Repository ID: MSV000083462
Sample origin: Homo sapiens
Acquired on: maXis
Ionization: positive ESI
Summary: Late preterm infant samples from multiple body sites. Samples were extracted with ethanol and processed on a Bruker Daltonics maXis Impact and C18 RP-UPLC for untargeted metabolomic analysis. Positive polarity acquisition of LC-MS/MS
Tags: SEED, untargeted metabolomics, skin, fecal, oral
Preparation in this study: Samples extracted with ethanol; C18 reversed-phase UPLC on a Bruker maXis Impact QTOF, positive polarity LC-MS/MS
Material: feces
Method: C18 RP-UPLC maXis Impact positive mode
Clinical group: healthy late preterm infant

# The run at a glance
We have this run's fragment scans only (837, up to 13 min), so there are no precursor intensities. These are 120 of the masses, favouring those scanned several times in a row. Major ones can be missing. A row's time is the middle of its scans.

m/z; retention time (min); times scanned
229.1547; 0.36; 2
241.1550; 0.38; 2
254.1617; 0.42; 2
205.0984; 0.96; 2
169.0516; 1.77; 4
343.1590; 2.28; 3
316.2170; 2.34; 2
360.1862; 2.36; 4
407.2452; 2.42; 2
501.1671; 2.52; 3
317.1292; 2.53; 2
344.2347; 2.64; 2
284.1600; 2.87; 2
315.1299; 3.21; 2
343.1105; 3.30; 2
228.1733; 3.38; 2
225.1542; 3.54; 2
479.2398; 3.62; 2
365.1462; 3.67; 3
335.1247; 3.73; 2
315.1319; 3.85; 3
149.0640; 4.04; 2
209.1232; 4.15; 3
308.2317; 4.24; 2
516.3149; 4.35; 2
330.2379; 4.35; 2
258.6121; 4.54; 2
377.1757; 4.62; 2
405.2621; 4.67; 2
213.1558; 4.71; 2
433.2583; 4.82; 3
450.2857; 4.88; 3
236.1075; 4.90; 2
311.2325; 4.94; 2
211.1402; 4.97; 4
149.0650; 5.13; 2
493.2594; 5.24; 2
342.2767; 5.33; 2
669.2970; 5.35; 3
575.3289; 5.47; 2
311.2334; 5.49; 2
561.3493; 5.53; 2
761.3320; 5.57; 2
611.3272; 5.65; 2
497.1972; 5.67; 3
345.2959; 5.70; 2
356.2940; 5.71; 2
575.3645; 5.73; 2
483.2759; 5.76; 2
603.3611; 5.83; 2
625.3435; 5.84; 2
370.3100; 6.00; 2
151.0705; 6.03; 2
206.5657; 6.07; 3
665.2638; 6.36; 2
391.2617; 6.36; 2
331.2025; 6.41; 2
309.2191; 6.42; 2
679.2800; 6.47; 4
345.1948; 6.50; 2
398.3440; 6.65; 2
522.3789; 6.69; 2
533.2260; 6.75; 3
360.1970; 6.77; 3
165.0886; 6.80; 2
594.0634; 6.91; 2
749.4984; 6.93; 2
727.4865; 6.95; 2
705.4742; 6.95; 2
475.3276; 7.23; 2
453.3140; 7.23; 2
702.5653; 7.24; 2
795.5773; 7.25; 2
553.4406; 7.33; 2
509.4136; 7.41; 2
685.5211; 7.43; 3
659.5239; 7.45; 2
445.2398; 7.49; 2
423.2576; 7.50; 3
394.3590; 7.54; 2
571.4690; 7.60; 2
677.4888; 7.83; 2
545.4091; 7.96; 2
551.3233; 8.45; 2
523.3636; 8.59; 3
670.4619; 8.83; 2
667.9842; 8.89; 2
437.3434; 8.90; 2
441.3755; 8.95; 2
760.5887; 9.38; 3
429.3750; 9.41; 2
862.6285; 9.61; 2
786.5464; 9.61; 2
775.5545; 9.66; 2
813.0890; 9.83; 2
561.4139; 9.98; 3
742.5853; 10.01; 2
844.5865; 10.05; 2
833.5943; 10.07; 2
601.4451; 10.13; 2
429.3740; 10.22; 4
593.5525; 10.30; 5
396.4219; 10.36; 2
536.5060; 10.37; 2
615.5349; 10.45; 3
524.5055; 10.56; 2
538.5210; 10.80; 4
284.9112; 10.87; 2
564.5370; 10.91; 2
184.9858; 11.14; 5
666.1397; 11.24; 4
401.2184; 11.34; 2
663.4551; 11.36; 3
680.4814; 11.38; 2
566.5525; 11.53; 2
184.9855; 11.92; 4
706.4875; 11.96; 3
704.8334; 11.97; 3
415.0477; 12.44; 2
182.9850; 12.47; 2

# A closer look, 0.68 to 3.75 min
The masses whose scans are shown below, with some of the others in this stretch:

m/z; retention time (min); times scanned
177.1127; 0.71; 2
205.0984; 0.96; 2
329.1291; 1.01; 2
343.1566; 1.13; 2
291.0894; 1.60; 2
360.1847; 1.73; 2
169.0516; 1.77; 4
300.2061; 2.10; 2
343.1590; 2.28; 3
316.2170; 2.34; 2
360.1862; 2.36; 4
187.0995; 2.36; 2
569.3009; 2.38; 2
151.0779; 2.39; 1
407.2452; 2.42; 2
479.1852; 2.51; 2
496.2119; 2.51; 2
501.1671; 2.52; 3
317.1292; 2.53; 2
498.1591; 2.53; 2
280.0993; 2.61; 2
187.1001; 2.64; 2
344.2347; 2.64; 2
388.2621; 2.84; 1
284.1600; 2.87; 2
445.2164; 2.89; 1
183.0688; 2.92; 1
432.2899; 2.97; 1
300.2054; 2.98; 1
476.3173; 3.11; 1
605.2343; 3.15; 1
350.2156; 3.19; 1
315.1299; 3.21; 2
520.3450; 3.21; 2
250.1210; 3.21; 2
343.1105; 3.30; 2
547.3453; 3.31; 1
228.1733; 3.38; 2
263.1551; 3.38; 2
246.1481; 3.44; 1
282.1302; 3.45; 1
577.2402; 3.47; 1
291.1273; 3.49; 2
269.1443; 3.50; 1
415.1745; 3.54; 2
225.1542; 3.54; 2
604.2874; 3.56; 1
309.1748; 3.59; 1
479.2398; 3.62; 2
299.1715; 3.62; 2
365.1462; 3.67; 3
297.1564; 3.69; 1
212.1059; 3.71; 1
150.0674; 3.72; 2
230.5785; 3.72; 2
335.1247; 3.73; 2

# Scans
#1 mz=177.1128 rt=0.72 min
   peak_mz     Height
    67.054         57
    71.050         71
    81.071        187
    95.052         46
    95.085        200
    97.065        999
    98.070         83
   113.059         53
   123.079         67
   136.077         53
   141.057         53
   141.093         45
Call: C8H17O4+; most likely C8H16O4 as [M+H]+. No structure assigned.
Peaks: m/z 67.054 C5H7+; m/z 71.050 C4H7O+ loss of C4H10O3; m/z 81.071 C6H9+; m/z 95.085 C7H11+; m/z 97.065 C6H9O+; m/z 113.059 C6H9O2+; m/z 141.093 C8H13O2+ loss of 2 H2O
Ranked candidates for C8H16O4 [M+H]+: CC(O)C1(O)CCC(O)OC1C (in silico) (0.14); 2,4,6-trimethyloxane-3,4,5-triol, CC1OC(C)C(O)C(C)(O)C1O (0.10); other (0.76)

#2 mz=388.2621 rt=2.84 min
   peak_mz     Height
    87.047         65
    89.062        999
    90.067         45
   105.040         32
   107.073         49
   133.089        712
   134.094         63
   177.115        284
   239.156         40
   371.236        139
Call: Neutral losses: NH3 to 371.236. Fragments with one fitting formula: 89.062 C4H9O2+. Possible markers: 89.062 (polyethylene glycol unit). No formula scored well. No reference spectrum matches.

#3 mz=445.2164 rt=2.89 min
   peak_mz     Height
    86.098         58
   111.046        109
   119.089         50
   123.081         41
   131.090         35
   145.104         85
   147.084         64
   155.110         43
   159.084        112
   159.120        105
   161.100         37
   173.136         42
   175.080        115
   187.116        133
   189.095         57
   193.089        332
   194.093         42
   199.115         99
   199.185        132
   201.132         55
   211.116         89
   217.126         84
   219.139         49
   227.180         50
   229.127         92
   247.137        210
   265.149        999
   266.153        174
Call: Fragments with one fitting formula: 111.046 C6H7O2+, 86.098 C5H12N+. Formula candidates: C24H33N2O4S+, score 0.12. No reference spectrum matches.

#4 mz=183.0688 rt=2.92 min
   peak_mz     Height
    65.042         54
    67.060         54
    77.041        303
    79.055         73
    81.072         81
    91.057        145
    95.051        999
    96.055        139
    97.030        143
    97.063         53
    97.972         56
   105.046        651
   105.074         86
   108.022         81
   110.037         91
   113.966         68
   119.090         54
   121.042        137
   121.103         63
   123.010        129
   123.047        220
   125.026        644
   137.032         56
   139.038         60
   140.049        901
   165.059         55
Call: Neutral losses: C2H4O2 to 123.047. Fragments with one fitting formula: 95.051 C6H7O+, 81.072 C6H9+, 79.055 C6H7+. No formula scored well. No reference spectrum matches.

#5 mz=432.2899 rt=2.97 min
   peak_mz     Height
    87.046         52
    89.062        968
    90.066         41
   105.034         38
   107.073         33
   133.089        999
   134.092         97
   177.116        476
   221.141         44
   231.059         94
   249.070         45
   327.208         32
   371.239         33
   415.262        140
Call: Ion formula probably C24H38N3O4+. A better scan would help confirm this.
Peaks: m/z 87.046 C4H7O2+; m/z 415.262 C24H35N2O4+ loss of NH3

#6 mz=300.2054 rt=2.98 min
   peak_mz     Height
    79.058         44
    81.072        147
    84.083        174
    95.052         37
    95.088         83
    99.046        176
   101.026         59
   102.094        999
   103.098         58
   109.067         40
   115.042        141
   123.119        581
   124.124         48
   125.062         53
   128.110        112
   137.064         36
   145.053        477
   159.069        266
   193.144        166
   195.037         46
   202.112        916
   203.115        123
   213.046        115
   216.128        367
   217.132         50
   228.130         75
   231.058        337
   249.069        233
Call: Fragments with one fitting formula: 84.083 C5H10N+. Possible markers: 84.083 (lysine or pipecolate immonium). No formula scored well. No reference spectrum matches.

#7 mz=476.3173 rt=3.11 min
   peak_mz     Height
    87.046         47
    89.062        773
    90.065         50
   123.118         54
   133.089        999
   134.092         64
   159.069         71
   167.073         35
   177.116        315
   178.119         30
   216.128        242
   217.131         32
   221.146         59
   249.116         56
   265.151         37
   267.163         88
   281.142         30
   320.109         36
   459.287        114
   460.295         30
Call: Neutral losses: NH3 to 459.287. Fragments with one fitting formula: 123.118 C9H15+. No formula scored well. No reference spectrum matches.

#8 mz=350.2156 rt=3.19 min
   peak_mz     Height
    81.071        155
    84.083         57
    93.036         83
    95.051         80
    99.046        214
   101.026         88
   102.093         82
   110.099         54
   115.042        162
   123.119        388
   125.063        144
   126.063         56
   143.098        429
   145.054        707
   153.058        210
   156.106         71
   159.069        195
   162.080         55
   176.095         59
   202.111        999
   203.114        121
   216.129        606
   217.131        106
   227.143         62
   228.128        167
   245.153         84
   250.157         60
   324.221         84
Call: Fragments with one fitting formula: 99.046 C5H7O2+, 95.051 C6H7O+, 81.071 C6H9+. No formula scored well. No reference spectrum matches.

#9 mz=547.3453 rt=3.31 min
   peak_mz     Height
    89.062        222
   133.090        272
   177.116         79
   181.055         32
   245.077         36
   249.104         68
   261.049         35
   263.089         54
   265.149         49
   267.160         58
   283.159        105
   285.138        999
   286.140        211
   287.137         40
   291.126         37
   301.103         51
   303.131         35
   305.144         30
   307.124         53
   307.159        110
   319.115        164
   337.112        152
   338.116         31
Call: No formula scored well. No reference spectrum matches.

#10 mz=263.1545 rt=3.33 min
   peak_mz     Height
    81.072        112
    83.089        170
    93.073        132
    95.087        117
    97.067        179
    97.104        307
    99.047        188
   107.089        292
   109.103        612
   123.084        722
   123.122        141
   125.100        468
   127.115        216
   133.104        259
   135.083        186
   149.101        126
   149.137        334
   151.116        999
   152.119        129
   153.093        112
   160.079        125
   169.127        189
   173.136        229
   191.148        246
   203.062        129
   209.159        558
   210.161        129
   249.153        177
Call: Neutral losses: C6H12O6 to 83.089. Fragments with one fitting formula: 109.103 C8H13+, 95.087 C7H11+. No formula scored well. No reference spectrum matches.

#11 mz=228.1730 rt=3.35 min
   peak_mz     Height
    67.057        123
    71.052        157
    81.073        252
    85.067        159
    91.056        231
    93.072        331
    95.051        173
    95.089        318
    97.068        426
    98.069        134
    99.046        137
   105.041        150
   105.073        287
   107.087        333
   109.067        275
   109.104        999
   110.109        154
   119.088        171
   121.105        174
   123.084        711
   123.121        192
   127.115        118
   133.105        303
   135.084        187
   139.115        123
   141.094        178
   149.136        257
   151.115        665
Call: Fragments with one fitting formula: 107.087 C8H11+. No formula scored well. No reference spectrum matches.

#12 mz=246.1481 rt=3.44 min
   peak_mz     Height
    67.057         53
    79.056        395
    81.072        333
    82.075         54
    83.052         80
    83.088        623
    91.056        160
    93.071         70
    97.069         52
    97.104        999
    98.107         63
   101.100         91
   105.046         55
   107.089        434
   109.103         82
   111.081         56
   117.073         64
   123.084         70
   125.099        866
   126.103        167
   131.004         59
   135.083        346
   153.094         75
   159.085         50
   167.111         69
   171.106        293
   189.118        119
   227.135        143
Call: Fragments with one fitting formula: 109.103 C8H13+, 93.071 C7H9+. No formula scored well. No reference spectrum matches.

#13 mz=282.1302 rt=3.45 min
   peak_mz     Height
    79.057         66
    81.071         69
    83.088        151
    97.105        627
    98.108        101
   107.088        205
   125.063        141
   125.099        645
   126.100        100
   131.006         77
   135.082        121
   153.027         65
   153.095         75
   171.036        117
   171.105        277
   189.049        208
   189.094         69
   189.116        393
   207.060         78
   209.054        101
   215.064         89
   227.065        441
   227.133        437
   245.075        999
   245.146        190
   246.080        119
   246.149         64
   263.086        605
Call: Ion formula probably C13H17N5NaO+. Another ion of the same compound would help confirm this. Some main peaks are unassigned, so the spectrum may be mixed.

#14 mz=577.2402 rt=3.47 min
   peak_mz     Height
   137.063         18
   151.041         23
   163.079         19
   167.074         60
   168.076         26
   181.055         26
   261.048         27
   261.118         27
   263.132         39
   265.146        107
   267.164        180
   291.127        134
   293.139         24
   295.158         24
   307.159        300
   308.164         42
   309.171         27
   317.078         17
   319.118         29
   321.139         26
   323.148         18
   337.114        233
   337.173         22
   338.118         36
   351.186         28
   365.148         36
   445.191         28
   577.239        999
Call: Formula candidates: C28H38ClN4O7+, score 0.09. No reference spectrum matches.

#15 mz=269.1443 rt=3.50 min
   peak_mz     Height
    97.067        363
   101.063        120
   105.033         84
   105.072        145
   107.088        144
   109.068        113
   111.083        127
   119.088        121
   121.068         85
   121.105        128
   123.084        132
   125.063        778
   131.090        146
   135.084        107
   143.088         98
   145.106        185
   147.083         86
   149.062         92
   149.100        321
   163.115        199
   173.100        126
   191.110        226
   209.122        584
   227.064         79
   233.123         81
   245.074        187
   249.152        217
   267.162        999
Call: Neutral losses: C2H4O2 to 209.122. Fragments with one fitting formula: 97.067 C6H9O+. No formula scored well. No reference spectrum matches.

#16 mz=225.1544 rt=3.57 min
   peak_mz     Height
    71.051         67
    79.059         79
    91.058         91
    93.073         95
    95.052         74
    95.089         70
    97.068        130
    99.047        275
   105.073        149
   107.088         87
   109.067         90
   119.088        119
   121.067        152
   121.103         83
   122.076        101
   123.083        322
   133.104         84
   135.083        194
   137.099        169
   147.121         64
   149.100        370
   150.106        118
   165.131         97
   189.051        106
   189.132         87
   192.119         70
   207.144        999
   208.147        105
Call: Neutral losses: H2O to 207.144. No formula scored well. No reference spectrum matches.

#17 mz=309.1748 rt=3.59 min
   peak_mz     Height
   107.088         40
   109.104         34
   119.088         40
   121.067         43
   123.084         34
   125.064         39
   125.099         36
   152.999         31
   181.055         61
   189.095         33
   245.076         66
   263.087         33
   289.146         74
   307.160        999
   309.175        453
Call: Formula candidates: C15H25N4OS+, score 0.10. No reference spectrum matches.

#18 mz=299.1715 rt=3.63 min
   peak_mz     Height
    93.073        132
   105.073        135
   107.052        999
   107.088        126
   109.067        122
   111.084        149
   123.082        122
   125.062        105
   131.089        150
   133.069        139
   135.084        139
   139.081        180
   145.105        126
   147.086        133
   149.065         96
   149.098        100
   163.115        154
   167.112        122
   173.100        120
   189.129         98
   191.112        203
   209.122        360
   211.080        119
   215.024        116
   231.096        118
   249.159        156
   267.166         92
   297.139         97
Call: Fragments with one fitting formula: 125.062 C7H9O2+. No formula scored well. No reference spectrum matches.

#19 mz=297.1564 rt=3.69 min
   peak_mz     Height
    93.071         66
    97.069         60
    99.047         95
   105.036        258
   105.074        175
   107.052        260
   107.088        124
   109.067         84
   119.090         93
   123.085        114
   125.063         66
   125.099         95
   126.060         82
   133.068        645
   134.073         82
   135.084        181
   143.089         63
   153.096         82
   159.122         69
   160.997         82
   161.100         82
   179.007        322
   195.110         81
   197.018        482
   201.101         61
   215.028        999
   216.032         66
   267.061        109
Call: Ion formula probably C18H21N2O2+. A better scan would help confirm this. Some main peaks are unassigned, so the spectrum may be mixed.

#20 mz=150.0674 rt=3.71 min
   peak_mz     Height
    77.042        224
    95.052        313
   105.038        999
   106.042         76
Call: C7H8N3O+; most likely C7H7N3O as [M+H]+. No structure assigned. Some main peaks are unassigned, so the spectrum may be mixed.

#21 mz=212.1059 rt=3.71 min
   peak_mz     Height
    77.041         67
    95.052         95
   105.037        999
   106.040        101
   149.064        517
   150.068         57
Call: Formula candidates: C6H18N3O3S+, score 0.42. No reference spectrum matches.

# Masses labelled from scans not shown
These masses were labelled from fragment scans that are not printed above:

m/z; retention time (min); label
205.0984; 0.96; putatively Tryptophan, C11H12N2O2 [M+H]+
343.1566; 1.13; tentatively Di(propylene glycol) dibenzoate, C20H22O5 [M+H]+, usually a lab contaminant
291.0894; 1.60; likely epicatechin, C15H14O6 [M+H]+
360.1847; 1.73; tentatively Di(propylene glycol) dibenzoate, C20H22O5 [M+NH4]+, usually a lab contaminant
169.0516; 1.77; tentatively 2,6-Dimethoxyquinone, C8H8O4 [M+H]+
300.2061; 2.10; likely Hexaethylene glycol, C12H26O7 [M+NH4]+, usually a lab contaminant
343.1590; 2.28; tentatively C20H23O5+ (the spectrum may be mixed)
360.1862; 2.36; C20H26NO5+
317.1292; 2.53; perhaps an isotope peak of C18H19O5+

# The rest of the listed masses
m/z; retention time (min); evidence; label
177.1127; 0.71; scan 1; probably C8H16O4 [M+H]+
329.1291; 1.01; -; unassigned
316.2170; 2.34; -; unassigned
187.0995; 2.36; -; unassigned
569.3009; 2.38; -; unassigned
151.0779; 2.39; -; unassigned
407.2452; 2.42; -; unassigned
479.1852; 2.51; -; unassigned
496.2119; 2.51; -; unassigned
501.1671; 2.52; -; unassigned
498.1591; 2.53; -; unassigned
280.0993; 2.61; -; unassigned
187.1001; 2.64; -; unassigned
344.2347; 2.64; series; likely an ethoxylated polymer, one of a series with steps of C2H4O
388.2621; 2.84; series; likely an ethoxylated polymer, one of a series with steps of C2H4O
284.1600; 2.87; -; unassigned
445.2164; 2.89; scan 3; unassigned
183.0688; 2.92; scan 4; unassigned
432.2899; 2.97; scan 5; tentatively C24H38N3O4+
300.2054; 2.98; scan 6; unassigned
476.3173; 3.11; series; likely an ethoxylated polymer, one of a series with steps of C2H4O
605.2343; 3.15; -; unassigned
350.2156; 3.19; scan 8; unassigned
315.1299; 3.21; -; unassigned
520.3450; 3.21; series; likely an ethoxylated polymer, one of a series with steps of C2H4O
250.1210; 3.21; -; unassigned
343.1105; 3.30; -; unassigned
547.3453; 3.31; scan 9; unassigned
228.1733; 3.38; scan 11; unassigned
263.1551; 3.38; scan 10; unassigned
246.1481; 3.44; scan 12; unassigned
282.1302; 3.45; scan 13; tentatively C13H17N5NaO+ (the spectrum may be mixed)
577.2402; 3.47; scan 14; unassigned
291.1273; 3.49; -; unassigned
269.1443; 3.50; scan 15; unassigned
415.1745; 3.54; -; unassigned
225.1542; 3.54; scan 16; unassigned
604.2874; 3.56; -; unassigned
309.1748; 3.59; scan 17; unassigned
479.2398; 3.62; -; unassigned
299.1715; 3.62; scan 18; unassigned
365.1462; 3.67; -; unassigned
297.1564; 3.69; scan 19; tentatively C18H21N2O2+ (the spectrum may be mixed)
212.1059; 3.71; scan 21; unassigned
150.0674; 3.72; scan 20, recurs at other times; probably C7H7N3O [M+H]+ (the spectrum may be mixed) (perhaps background, or a peak's tail)
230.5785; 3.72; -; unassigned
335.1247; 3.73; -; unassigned